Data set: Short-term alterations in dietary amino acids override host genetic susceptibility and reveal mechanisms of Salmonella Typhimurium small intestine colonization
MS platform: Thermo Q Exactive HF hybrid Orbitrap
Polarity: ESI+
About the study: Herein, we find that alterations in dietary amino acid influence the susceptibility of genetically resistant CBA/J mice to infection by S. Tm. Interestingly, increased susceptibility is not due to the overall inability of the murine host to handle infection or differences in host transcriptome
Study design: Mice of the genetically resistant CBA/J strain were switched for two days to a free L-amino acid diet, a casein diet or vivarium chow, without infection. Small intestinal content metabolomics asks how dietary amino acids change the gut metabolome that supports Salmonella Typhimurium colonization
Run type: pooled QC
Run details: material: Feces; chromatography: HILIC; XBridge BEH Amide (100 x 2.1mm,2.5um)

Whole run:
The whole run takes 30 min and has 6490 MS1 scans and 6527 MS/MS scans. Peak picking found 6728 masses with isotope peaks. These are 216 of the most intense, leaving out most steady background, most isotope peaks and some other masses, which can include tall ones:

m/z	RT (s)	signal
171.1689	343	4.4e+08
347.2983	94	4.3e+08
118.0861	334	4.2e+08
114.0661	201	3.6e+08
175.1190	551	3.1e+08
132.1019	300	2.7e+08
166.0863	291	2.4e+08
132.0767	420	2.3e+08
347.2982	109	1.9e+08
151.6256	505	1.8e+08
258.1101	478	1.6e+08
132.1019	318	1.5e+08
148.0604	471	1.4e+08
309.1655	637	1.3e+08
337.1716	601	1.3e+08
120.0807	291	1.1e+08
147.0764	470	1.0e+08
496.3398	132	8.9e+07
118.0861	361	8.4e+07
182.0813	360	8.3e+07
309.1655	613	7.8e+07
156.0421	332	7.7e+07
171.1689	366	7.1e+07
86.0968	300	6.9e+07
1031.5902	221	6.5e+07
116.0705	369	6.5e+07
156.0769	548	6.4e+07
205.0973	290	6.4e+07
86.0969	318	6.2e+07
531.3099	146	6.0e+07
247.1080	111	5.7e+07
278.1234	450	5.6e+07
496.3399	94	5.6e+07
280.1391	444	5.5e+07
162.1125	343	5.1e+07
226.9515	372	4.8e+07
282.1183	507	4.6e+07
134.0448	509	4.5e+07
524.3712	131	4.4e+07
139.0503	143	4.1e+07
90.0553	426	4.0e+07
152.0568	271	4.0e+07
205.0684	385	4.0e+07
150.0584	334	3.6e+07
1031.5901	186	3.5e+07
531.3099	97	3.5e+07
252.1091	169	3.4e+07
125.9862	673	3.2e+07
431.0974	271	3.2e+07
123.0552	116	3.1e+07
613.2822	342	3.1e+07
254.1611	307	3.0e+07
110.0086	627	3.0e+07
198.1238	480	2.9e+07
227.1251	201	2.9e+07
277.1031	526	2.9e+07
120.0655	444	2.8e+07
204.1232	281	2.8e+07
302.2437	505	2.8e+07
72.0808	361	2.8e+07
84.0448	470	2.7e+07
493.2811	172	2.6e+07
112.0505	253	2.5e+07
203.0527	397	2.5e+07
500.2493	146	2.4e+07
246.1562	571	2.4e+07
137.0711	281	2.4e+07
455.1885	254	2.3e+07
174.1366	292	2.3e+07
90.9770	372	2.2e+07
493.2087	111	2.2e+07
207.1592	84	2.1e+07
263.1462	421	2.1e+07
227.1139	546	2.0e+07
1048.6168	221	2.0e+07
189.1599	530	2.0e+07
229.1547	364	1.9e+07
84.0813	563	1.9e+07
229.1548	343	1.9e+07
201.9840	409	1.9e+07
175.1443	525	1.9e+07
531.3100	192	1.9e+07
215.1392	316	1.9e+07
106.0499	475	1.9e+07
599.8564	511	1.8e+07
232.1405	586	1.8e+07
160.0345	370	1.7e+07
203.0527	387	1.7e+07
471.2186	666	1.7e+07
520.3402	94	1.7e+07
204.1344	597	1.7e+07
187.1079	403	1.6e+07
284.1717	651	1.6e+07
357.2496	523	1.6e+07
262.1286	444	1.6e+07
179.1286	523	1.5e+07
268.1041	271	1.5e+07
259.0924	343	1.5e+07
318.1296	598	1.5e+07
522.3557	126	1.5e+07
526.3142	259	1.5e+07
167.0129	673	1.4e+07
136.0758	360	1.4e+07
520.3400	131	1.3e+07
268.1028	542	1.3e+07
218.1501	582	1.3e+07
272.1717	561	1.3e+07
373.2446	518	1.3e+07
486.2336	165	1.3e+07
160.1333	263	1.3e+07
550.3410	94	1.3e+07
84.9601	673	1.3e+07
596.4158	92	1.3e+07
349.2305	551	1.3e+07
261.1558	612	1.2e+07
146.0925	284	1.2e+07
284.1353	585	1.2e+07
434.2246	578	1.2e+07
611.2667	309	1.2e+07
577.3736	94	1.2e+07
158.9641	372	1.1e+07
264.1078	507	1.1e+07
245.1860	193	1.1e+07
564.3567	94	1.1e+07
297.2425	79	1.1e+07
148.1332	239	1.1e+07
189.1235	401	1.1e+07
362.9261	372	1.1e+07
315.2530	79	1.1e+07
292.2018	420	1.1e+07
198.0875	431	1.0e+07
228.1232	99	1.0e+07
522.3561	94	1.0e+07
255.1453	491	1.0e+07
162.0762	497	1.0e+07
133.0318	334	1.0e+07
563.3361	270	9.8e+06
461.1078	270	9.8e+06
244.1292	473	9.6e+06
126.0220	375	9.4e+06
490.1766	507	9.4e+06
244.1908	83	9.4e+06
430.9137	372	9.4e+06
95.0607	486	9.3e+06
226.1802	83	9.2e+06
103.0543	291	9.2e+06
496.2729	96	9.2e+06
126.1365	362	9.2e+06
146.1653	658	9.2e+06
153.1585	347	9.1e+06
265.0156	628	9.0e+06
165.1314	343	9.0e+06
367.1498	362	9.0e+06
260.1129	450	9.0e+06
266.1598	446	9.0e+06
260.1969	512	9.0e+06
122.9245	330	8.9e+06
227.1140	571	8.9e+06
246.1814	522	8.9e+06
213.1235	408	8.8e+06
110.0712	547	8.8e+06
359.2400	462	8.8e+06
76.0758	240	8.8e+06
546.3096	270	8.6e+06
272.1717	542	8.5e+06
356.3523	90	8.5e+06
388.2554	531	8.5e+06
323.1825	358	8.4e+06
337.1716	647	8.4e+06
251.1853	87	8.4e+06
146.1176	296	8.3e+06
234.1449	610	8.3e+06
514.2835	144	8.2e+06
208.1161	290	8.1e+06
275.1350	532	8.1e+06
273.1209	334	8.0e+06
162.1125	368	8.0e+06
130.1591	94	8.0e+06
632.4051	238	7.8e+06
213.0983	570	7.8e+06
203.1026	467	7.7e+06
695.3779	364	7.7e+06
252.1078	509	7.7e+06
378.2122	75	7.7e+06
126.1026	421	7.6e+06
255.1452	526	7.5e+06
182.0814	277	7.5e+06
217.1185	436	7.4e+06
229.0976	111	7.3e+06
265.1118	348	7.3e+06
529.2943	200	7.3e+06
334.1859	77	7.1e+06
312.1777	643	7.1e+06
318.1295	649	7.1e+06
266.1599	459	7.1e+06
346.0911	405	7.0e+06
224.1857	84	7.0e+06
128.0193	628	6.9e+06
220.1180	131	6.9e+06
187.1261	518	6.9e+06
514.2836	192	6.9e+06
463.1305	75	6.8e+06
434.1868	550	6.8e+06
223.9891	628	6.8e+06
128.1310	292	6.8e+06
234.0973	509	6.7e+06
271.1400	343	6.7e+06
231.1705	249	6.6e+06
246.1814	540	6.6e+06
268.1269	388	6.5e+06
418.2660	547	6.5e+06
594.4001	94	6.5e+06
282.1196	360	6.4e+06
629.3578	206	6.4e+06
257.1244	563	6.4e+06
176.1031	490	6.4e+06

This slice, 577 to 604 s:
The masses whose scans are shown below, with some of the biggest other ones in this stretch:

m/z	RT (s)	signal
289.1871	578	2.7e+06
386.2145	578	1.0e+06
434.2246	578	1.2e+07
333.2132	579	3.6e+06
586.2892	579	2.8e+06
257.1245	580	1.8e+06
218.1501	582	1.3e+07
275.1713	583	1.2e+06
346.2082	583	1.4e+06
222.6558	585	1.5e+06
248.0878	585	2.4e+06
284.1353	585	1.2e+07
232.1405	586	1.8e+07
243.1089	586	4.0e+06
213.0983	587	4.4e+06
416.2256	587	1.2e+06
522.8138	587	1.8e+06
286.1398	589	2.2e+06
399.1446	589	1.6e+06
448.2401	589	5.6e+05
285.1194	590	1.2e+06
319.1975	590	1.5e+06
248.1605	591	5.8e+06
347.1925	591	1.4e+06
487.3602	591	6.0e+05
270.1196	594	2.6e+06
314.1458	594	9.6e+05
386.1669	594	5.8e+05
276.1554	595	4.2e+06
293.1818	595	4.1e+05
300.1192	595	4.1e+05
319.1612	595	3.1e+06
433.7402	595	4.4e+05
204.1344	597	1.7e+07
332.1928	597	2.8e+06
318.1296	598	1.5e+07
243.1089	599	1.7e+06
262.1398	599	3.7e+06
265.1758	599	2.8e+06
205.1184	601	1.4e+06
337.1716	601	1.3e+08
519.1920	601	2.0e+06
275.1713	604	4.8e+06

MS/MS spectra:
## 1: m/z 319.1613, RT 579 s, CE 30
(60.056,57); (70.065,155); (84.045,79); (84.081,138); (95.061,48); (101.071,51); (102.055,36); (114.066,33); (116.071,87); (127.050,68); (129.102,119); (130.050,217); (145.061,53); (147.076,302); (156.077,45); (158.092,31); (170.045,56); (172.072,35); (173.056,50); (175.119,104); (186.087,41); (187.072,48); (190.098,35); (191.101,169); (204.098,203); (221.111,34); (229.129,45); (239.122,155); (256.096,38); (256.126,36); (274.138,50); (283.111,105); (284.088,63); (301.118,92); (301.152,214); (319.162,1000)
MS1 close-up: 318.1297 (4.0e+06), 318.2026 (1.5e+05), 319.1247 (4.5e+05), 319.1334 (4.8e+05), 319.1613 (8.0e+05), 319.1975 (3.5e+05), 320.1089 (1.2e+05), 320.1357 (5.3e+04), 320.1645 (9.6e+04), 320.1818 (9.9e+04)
Best ion formula, uncertain: C12H23N4O6+. The spectrum may be mixed.
Peak assignments:
m/z 319.162 C12H23N4O6+ precursor
m/z 301.152 C12H21N4O5+
m/z 229.129 C9H17N4O3+
m/z 204.098 C7H14N3O4+
m/z 190.098 C10H12N3O+
m/z 187.072 C7H11N2O4+
m/z 186.087 C7H12N3O3+
m/z 175.119 C6H15N4O2+
m/z 173.056 C6H9N2O4+
m/z 172.072 C6H10N3O3+
m/z 170.045 C7H8NO4+
m/z 158.092 C6H12N3O2+
m/z 156.077 C6H10N3O2+
m/z 147.076 C5H11N2O3+
m/z 145.061 C5H9N2O3+
m/z 130.050 C5H8NO3+
m/z 129.102 C6H13N2O+
m/z 127.050 C5H7N2O2+
m/z 116.071 C5H10NO2+
m/z 114.066 C4H8N3O+
m/z 102.055 C4H8NO2+
m/z 101.071 C4H9N2O+
m/z 95.061 C5H7N2+
m/z 84.081 C5H10N+
m/z 84.045 C4H6NO+
m/z 70.065 C4H8N+

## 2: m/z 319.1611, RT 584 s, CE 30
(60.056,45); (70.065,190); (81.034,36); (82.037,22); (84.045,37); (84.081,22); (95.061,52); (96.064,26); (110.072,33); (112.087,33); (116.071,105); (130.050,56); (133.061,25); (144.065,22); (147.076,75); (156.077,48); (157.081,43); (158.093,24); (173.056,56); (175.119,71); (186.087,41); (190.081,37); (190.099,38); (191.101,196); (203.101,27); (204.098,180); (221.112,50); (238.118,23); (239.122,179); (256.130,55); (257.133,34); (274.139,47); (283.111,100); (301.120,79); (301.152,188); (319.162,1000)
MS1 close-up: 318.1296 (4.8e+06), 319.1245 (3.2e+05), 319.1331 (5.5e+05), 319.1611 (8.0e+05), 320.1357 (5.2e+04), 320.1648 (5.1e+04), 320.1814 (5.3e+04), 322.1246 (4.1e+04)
Likely formula C12H22N4O6 ([M+H]+, ion C12H23N4O6+). Class: Carboxylic acids and derivatives. The spectrum may be mixed.
Peak assignments:
m/z 319.162 C12H23N4O6+ precursor
m/z 274.139 C11H20N3O5+
m/z 256.130 C11H18N3O4+
m/z 238.118 C11H16N3O3+
m/z 204.098 C7H14N3O4+
m/z 186.087 C7H12N3O3+
m/z 175.119 C6H15N4O2+
m/z 173.056 C6H9N2O4+
m/z 158.093 C6H12N3O2+
m/z 156.077 C6H10N3O2+
m/z 147.076 C5H11N2O3+
m/z 144.065 C6H10NO3+
m/z 133.061 C4H9N2O3+
m/z 130.050 C5H8NO3+
m/z 116.071 C5H10NO2+
m/z 112.087 C5H10N3+
m/z 110.072 C5H8N3+
m/z 95.061 C5H7N2+
m/z 84.081 C5H10N+
m/z 84.045 C4H6NO+
m/z 81.034 C5H5O+
m/z 70.065 C4H8N+
Ranked candidates for C12H22N4O6 [M+H]+:
Imidazolone A, NC(CCCN=C1NC(=O)C(CC(O)C(O)CO)N1)C(=O)O, p=0.08
N=C(NCCCC(N)C(=O)O)NC(CCCC(=O)O)C(=O)O, p=0.08
N=C(N)NCCCC(NC(CCCC(=O)O)C(=O)O)C(=O)O, p=0.03
not listed, p=0.81

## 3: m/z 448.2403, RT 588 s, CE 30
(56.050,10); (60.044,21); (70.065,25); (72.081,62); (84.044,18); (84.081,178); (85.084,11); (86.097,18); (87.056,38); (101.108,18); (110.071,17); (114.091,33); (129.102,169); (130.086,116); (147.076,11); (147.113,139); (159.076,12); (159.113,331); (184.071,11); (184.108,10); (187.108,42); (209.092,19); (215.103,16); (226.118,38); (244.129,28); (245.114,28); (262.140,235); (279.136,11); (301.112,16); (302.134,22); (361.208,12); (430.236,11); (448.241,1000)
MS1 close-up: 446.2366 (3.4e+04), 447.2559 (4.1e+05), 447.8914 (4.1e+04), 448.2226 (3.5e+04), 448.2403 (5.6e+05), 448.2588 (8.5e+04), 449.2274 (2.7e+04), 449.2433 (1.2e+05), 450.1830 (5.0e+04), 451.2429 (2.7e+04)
Likely formula C18H33N5O8 ([M+H]+, ion C18H34N5O8+).
Peak assignments:
m/z 448.241 C18H34N5O8+ precursor
m/z 262.140 C10H20N3O5+
m/z 245.114 C10H17N2O5+
m/z 244.129 C10H18N3O4+
m/z 226.118 C10H16N3O3+
m/z 215.103 C9H15N2O4+
m/z 209.092 C10H13N2O3+
m/z 187.108 C8H15N2O3+
m/z 159.113 C7H15N2O2+
m/z 147.113 C6H15N2O2+
m/z 130.086 C6H12NO2+
m/z 129.102 C6H13N2O+
m/z 114.091 C6H12NO+
m/z 110.071 C5H8N3+
m/z 101.108 C5H13N2+
m/z 87.056 C3H7N2O+
m/z 86.097 C5H12N+
m/z 84.081 C5H10N+
m/z 84.044 C4H6NO+
m/z 72.081 C4H10N+
m/z 70.065 C4H8N+
m/z 60.044 C2H6NO+
Ranked candidates for C18H33N5O8 [M+H]+:
CC(C)C(NC(=O)C(N)CO)C(=O)NC(CC(=O)O)C(=O)NC(CCCCN)C(=O)O (in silico), p=0.17
not listed, p=0.83

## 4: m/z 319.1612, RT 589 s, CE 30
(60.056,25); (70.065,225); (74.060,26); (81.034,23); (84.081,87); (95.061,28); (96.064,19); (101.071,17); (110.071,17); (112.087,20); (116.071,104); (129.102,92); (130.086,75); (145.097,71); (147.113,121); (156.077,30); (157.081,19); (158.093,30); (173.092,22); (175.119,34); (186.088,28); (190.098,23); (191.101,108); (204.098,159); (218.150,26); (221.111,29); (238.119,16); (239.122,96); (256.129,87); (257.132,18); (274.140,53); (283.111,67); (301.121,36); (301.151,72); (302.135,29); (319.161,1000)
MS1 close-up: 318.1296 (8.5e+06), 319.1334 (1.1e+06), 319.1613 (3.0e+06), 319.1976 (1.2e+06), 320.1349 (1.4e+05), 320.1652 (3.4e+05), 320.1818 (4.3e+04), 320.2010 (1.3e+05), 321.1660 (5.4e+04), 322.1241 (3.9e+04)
Best ion formula, uncertain: C12H23N4O6+.
Peak assignments:
m/z 319.161 C12H23N4O6+ precursor
m/z 302.135 C12H20N3O6+
m/z 301.151 C12H21N4O5+
m/z 274.140 C11H20N3O5+
m/z 256.129 C11H18N3O4+
m/z 238.119 C11H16N3O3+
m/z 218.150 C9H20N3O3+
m/z 204.098 C7H14N3O4+
m/z 190.098 C10H12N3O+
m/z 186.088 C7H12N3O3+
m/z 175.119 C6H15N4O2+
m/z 173.092 C7H13N2O3+
m/z 158.093 C6H12N3O2+
m/z 156.077 C6H10N3O2+
m/z 147.113 C6H15N2O2+
m/z 145.097 C6H13N2O2+
m/z 130.086 C6H12NO2+
m/z 129.102 C6H13N2O+
m/z 116.071 C5H10NO2+
m/z 112.087 C5H10N3+
m/z 110.071 C5H8N3+
m/z 101.071 C4H9N2O+
m/z 95.061 C5H7N2+
m/z 84.081 C5H10N+
m/z 81.034 C5H5O+
m/z 74.060 C3H8NO+
m/z 70.065 C4H8N+

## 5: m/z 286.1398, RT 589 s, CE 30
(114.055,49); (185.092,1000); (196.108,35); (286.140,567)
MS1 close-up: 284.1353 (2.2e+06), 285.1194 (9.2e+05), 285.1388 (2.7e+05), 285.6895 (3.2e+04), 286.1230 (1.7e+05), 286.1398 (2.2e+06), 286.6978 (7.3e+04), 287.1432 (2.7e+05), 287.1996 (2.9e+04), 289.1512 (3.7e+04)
The ion is C12H20N3O5+.
Peak assignments:
m/z 286.140 C12H20N3O5+ precursor
m/z 185.092 C8H13N2O3+
m/z 114.055 C5H8NO2+

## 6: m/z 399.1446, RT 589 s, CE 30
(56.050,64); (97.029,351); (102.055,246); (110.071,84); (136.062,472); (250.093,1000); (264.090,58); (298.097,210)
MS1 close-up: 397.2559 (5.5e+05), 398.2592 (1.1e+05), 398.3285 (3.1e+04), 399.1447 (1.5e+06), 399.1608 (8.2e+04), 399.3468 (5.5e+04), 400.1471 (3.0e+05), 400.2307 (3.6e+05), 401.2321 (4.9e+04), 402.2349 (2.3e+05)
[M+H]+ of S-adenosyl-L-methionine (C15H22N6O5S); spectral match. OC1C(O)C(C[S+](C)CCC(N)C(=O)[O-])OC1n1cnc2c(N)ncnc21. Class: Nucleosides, nucleotides, and analogues > 5-deoxyribonucleosides.
Peak assignments:
m/z 298.097 C11H16N5O3S+
m/z 264.090 C10H18NO5S+ (*C1OC(C[S+](C)CCC(N)C(=O)[O-])C(O)C1O)
m/z 250.093 C10H12N5O3+ (*CC1OC(n2cnc3c(N)ncnc32)C(O)C1O)
m/z 136.062 C5H6N5+ protonated adenine
m/z 102.055 C4H8NO2+
m/z 97.029 C5H5O2+
m/z 56.050 C3H6N+

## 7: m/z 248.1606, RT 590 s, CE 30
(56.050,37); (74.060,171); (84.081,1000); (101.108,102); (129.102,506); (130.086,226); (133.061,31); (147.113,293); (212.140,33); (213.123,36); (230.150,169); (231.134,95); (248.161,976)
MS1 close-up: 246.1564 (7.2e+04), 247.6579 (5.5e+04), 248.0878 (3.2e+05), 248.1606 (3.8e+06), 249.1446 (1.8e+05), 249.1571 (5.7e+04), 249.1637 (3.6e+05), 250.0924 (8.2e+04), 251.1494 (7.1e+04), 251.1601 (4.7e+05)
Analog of Lysyl-serine (NCCCCC(N)C(=O)NC(CO)C(=O)O); mass difference +14.0157, +CH2. That gives C10H21N3O4 ([M+H]+). Probably one more CH2 (methylated form or homolog); the site is not known. The scaffold is a hypothesis.
Peak assignments:
m/z 248.161 C10H22N3O4+ precursor
m/z 231.134 C10H19N2O4+
m/z 230.150 C10H20N3O3+
m/z 213.123 C10H17N2O3+
m/z 147.113 C6H15N2O2+
m/z 130.086 C6H12NO2+
m/z 129.102 C6H13N2O+
m/z 101.108 C5H13N2+
m/z 84.081 C5H10N+
m/z 56.050 C3H6N+

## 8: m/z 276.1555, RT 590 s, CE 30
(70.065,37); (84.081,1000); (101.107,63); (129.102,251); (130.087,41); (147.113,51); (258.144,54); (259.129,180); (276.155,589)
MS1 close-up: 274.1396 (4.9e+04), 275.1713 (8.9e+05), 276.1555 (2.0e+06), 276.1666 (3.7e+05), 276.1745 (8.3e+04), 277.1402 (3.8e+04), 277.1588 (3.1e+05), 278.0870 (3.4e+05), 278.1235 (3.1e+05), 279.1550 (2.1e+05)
Tentatively lysylglutamic acid, NCCCCC(N)C(=O)NC(CCC(=O)O)C(=O)O or a related isomer (C11H21N3O5, [M+H]+). Class: Carboxylic acids and derivatives.
Peak assignments:
m/z 276.155 C11H22N3O5+ precursor
m/z 259.129 C11H19N2O5+
m/z 258.144 C11H20N3O4+
m/z 147.113 C6H15N2O2+
m/z 130.087 C6H12NO2+
m/z 129.102 C6H13N2O+
m/z 101.107 C5H13N2+
m/z 84.081 C5H10N+

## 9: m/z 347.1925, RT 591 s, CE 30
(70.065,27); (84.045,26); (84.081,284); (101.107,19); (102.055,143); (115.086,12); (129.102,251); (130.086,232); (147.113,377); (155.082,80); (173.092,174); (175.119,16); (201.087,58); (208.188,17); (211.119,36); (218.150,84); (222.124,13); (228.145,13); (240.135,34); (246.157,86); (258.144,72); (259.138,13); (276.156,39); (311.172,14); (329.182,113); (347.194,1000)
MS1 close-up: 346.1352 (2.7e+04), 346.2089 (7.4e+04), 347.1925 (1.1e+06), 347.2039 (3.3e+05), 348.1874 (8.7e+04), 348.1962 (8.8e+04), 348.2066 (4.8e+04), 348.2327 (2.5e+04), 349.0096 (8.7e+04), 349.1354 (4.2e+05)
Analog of alanylprolyllysine (CC(N)C(=O)N1CCCC1C(=O)NC(CCCCN)C(=O)O); mass difference +31.9898, +O2. Formula C14H26N4O6, [M+H]+. The formula is firmer than the structure.
Peak assignments:
m/z 347.194 C14H27N4O6+ precursor
m/z 329.182 C14H25N4O5+
m/z 311.172 C14H23N4O4+
m/z 276.156 C11H22N3O5+
m/z 258.144 C11H20N3O4+
m/z 201.087 C8H13N2O4+
m/z 173.092 C7H13N2O3+
m/z 147.113 C6H15N2O2+
m/z 130.086 C6H12NO2+
m/z 129.102 C6H13N2O+
m/z 102.055 C4H8NO2+
m/z 101.107 C5H13N2+
m/z 84.081 C5H10N+
m/z 70.065 C4H8N+

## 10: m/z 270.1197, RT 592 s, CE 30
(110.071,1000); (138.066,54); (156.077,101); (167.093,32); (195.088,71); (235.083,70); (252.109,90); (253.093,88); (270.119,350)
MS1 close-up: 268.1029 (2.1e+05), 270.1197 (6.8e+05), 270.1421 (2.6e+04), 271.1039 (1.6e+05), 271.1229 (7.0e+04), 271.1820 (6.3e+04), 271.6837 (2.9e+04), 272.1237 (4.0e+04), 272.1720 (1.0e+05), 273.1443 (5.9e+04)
Tentatively Histidinyl-Asparagine, NC(=O)CC(NC(=O)C(N)Cc1cnc[nH]1)C(=O)O or a related isomer (C10H15N5O4, [M+H]+).
Peak assignments:
m/z 270.119 C10H16N5O4+ precursor
m/z 253.093 C10H13N4O4+
m/z 252.109 C10H14N5O3+
m/z 235.083 C10H11N4O3+
m/z 195.088 C8H11N4O2+
m/z 156.077 C6H10N3O2+
m/z 138.066 C6H8N3O+
m/z 110.071 C5H8N3+
Ranked candidates for C10H15N5O4 [M+H]+:
Histidinyl-Asparagine, NC(=O)CC(NC(=O)C(N)Cc1cnc[nH]1)C(=O)O, p=0.07
Asparaginyl-Histidine, NC(=O)CC(N)C(=O)NC(Cc1c[nH]cn1)C(=O)O, p=0.06
not listed, p=0.87

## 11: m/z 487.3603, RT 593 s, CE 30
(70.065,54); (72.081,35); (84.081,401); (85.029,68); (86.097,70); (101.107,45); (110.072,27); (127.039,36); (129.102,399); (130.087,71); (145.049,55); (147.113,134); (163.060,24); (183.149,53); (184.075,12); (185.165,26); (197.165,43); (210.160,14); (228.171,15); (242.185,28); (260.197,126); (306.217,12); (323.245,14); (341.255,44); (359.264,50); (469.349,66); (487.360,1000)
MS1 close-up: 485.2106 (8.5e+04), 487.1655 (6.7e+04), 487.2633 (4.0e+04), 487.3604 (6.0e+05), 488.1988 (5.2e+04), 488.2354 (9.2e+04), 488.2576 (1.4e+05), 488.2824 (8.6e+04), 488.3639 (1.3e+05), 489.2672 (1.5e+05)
Likely formula C23H46N6O5 ([M+H]+, ion C23H47N6O5+). Class: Polypeptides.
Peak assignments:
m/z 487.360 C23H47N6O5+ precursor
m/z 469.349 C23H45N6O4+
m/z 341.255 C17H33N4O3+
m/z 260.197 C12H26N3O3+
m/z 197.165 C11H21N2O+
m/z 185.165 C10H21N2O+
m/z 183.149 C10H19N2O+
m/z 163.060 C6H11O5+
m/z 147.113 C6H15N2O2+
m/z 145.049 C6H9O4+
m/z 130.087 C6H12NO2+
m/z 129.102 C6H13N2O+
m/z 127.039 C6H7O3+
m/z 110.072 C5H8N3+
m/z 101.107 C5H13N2+
m/z 86.097 C5H12N+
m/z 85.029 C4H5O2+
m/z 84.081 C5H10N+
m/z 72.081 C4H10N+
m/z 70.065 C4H8N+

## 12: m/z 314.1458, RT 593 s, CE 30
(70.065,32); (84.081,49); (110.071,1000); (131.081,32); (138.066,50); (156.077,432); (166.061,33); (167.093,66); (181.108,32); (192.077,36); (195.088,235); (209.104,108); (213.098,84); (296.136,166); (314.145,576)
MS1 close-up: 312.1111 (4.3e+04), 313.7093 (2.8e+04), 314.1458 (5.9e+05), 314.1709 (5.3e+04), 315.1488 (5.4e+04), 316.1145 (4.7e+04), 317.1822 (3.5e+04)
Tentatively CC(NC(=O)C(Cc1cnc[nH]1)NC(=O)C(N)CO)C(=O)O or a related isomer (C12H19N5O5, [M+H]+).
Peak assignments:
m/z 314.145 C12H20N5O5+ precursor
m/z 296.136 C12H18N5O4+
m/z 213.098 C8H13N4O3+
m/z 209.104 C9H13N4O2+
m/z 195.088 C8H11N4O2+
m/z 167.093 C7H11N4O+
m/z 156.077 C6H10N3O2+
m/z 138.066 C6H8N3O+
m/z 110.071 C5H8N3+
m/z 84.081 C5H10N+

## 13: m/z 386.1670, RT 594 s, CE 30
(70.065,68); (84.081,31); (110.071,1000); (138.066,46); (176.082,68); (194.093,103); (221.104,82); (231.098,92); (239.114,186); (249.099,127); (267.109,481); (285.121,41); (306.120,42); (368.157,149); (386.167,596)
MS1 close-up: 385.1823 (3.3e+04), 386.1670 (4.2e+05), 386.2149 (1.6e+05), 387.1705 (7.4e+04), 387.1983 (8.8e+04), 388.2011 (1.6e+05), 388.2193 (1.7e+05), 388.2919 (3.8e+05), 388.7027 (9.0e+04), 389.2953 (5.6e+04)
Likely formula C15H23N5O7 ([M+H]+, ion C15H24N5O7+).
Peak assignments:
m/z 386.167 C15H24N5O7+ precursor
m/z 368.157 C15H22N5O6+
m/z 306.120 C13H16N5O4+
m/z 267.109 C11H15N4O4+
m/z 249.099 C11H13N4O3+
m/z 239.114 C10H15N4O3+
m/z 231.098 C9H15N2O5+
m/z 221.104 C10H13N4O2+
m/z 194.093 C9H12N3O2+
m/z 176.082 C9H10N3O+
m/z 138.066 C6H8N3O+
m/z 110.071 C5H8N3+
m/z 70.065 C4H8N+
Ranked candidates for C15H23N5O7 [M+H]+:
CC(O)C(NC(=O)C(CCC(=O)O)NC(=O)C(N)Cc1cnc[nH]1)C(=O)O, p=0.48
not listed, p=0.52

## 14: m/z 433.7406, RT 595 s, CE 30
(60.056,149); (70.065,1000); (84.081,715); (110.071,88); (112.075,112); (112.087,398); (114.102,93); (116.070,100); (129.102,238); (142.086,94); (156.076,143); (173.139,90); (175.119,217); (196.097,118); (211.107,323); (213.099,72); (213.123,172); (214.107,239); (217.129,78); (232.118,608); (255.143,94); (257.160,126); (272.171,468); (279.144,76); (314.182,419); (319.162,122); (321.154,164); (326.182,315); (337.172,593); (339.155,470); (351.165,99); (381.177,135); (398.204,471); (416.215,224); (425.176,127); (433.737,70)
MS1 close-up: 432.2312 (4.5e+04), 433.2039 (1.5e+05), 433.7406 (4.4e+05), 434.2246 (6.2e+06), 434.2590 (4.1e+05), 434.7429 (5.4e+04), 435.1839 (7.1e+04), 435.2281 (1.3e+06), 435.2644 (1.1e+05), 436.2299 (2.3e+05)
By mass alone: 173.139 C7H17N4O+, 156.076 C6H10N3O2+, 142.086 C7H12NO2+, 129.102 C6H13N2O+, 116.070 C5H10NO2+, 114.102 C5H12N3+, 112.087 C5H10N3+, 112.075 C6H10NO+, 84.081 C5H10N+, 70.065 C4H8N+. Commonly read as 84.081 (lysine or pipecolate immonium), 70.065 (proline immonium), though other structures fit. No confident formula. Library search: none. The spectrum may be mixed.

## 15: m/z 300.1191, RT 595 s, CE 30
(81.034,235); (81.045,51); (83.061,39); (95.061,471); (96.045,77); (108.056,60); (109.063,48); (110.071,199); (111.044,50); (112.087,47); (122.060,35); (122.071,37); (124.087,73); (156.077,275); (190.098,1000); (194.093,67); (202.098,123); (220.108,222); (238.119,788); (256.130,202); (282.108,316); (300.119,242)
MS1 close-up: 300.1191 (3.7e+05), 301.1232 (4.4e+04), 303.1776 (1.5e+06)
The ion is C12H18N3O6+. Class: Carboxylic acids and derivatives.
Peak assignments:
m/z 300.119 C12H18N3O6+ precursor
m/z 282.108 C12H16N3O5+
m/z 256.130 C11H18N3O4+
m/z 238.119 C11H16N3O3+
m/z 220.108 C11H14N3O2+
m/z 202.098 C11H12N3O+
m/z 194.093 C9H12N3O2+
m/z 190.098 C10H12N3O+
m/z 156.077 C6H10N3O2+
m/z 124.087 C6H10N3+
m/z 112.087 C5H10N3+
m/z 111.044 C6H7O2+
m/z 110.071 C5H8N3+
m/z 108.056 C5H6N3+
m/z 96.045 C5H6NO+
m/z 95.061 C5H7N2+
m/z 81.045 C4H5N2+
m/z 81.034 C5H5O+

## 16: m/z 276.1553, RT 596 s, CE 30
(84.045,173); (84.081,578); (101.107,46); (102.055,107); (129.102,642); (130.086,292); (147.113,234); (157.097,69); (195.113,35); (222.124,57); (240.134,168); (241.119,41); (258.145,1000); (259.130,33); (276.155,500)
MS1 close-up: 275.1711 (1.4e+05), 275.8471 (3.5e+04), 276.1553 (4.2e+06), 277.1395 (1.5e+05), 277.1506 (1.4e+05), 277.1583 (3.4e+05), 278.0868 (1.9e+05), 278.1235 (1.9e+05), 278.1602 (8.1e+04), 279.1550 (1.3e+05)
Likely formula C11H21N3O5 ([M+H]+, ion C11H22N3O5+). Class: Carboxylic acids and derivatives.
Peak assignments:
m/z 276.155 C11H22N3O5+ precursor
m/z 258.145 C11H20N3O4+
m/z 241.119 C11H17N2O4+
m/z 240.134 C11H18N3O3+
m/z 222.124 C11H16N3O2+
m/z 157.097 C7H13N2O2+
m/z 147.113 C6H15N2O2+
m/z 130.086 C6H12NO2+
m/z 129.102 C6H13N2O+
m/z 102.055 C4H8NO2+
m/z 101.107 C5H13N2+
m/z 84.081 C5H10N+
m/z 84.045 C4H6NO+
Ranked candidates for C11H21N3O5 [M+H]+:
H-Glu-Lys-OH, NCCCCC(NC(=O)C(N)CCC(=O)O)C(=O)O, p=0.44
gamma-Glutamyllysine, NCCCCC(NC(=O)CCC(N)C(=O)O)C(=O)O, p=0.20
lysylglutamic acid, NCCCCC(N)C(=O)NC(CCC(=O)O)C(=O)O, p=0.11
not listed, p=0.25

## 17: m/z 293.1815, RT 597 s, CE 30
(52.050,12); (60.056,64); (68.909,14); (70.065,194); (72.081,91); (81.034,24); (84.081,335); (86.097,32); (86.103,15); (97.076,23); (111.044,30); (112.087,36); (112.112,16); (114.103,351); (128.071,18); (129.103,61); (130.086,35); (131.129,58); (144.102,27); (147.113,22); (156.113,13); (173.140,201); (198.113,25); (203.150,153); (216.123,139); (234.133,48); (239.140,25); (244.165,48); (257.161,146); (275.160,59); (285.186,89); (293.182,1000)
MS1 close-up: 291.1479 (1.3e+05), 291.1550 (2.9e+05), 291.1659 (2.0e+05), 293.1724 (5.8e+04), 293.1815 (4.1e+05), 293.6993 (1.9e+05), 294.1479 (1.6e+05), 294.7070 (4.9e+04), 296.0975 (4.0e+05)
Comes out with scan 8, and together they fit one molecule, C11H21N3O5, as [M+H]+ there and [M+NH4]+ here. The ion is then C11H25N4O5+.
Peak assignments:
m/z 293.182 C11H25N4O5+ precursor
m/z 257.161 C11H21N4O3+
m/z 234.133 C10H20NO5+
m/z 216.123 C10H18NO4+
m/z 203.150 C8H19N4O2+
m/z 198.113 C10H16NO3+
m/z 173.140 C7H17N4O+
m/z 147.113 C6H15N2O2+
m/z 144.102 C7H14NO2+
m/z 131.129 C5H15N4+
m/z 130.086 C6H12NO2+
m/z 129.103 C6H13N2O+
m/z 128.071 C6H10NO2+
m/z 114.103 C5H12N3+
m/z 112.112 C7H14N+
m/z 112.087 C5H10N3+
m/z 111.044 C6H7O2+
m/z 97.076 C5H9N2+
m/z 86.097 C5H12N+
m/z 84.081 C5H10N+
m/z 81.034 C5H5O+
m/z 72.081 C4H10N+
m/z 70.065 C4H8N+
Ranked candidates for C11H24N4O5 [M+H]+:
NC(N)=NCCCCNCC(=O)C(O)C(O)C(O)CO (in silico), p=0.10
NC(N)=NCCCCNC(C=O)C(O)C(O)C(O)CO (in silico), p=0.05
NC(N)=NCCCCNCC1(O)OCC(O)C(O)C1O (in silico), p=0.03
not listed, p=0.82

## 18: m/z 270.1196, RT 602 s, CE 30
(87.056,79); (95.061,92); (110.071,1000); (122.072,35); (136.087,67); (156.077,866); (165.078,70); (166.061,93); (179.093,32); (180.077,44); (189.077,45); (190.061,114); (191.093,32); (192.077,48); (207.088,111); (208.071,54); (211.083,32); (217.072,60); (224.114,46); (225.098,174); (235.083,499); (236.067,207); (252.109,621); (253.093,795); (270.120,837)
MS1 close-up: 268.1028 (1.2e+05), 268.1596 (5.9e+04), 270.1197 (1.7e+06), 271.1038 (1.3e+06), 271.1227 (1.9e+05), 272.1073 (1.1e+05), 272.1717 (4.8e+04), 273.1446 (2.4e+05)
Tentatively Histidinyl-Asparagine, NC(=O)CC(NC(=O)C(N)Cc1cnc[nH]1)C(=O)O or a related isomer (C10H15N5O4, [M+H]+). Class: Carboxylic acids and derivatives.
Peak assignments:
m/z 270.120 C10H16N5O4+ precursor
m/z 253.093 C10H13N4O4+
m/z 252.109 C10H14N5O3+
m/z 235.083 C10H11N4O3+
m/z 225.098 C9H13N4O3+
m/z 224.114 C9H14N5O2+
m/z 217.072 C10H9N4O2+
m/z 208.071 C9H10N3O3+
m/z 207.088 C9H11N4O2+
m/z 192.077 C9H10N3O2+
m/z 190.061 C9H8N3O2+
m/z 189.077 C9H9N4O+
m/z 180.077 C8H10N3O2+
m/z 166.061 C7H8N3O2+
m/z 165.078 C7H9N4O+
m/z 156.077 C6H10N3O2+
m/z 136.087 C7H10N3+
m/z 110.071 C5H8N3+
m/z 95.061 C5H7N2+
m/z 87.056 C3H7N2O+
Ranked candidates for C10H15N5O4 [M+H]+:
Histidinyl-Asparagine, NC(=O)CC(NC(=O)C(N)Cc1cnc[nH]1)C(=O)O, p=0.07
Asparaginyl-Histidine, NC(=O)CC(N)C(=O)NC(Cc1c[nH]cn1)C(=O)O, p=0.06
not listed, p=0.87

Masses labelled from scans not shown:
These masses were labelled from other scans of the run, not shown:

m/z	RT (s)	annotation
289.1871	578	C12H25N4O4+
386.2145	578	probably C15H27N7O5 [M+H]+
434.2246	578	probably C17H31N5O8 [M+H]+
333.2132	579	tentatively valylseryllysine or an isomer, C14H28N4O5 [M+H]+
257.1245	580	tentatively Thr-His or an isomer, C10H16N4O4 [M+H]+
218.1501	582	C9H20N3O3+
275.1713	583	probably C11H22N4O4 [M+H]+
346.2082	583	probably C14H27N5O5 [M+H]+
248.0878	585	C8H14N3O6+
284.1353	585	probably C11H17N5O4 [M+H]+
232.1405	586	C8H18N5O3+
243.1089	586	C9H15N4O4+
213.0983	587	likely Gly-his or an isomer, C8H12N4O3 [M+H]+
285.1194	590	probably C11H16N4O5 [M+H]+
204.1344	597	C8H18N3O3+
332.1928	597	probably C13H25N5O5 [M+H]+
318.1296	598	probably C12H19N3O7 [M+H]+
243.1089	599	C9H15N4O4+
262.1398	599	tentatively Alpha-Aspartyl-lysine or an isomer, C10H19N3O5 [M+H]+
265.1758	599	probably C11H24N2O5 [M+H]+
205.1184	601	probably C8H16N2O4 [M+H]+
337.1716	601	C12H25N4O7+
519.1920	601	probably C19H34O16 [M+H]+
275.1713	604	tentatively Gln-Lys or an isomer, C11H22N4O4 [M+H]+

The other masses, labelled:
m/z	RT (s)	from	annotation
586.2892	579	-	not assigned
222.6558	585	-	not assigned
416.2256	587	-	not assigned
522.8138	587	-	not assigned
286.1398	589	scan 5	C12H20N3O5+
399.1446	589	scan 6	putatively S-adenosyl-L-methionine, C15H22N6O5S [M+H]+
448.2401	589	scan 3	probably C18H33N5O8 [M+H]+
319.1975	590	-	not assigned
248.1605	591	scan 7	probably C10H21N3O4 [M+H]+
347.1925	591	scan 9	probably C14H26N4O6 [M+H]+
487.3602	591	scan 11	probably C23H46N6O5 [M+H]+
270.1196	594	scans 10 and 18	tentatively Histidinyl-Asparagine or an isomer, C10H15N5O4 [M+H]+
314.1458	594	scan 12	tentatively CC(NC(=O)C(Cc1cnc[nH]1)NC(=O)C(N)CO)C(=O)O or an isomer, C12H19N5O5 [M+H]+
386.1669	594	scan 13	probably C15H23N5O7 [M+H]+
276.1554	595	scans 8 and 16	tentatively lysylglutamic acid or an isomer, C11H21N3O5 [M+H]+
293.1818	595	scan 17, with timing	probably [M+NH4]+ of the molecule that gives 276.1554 (tentatively lysylglutamic acid or an isomer)
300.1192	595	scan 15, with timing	probably [M+H-H2O]+ of the molecule that gives 318.1296 (C12H19N3O7)
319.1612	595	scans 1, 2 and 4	probably C12H22N4O6 [M+H]+ (the spectrum may be mixed)
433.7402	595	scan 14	not assigned

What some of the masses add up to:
- At 595 s, 2 masses probably come from one molecule, tentatively lysylglutamic acid or an isomer (C11H21N3O5): 276.1554 [M+H]+ and 293.1818 [M+NH4]+.
- At 598 s, 2 masses probably come from one molecule, C12H19N3O7: 318.1296 [M+H]+ and 300.1192 [M+H-H2O]+.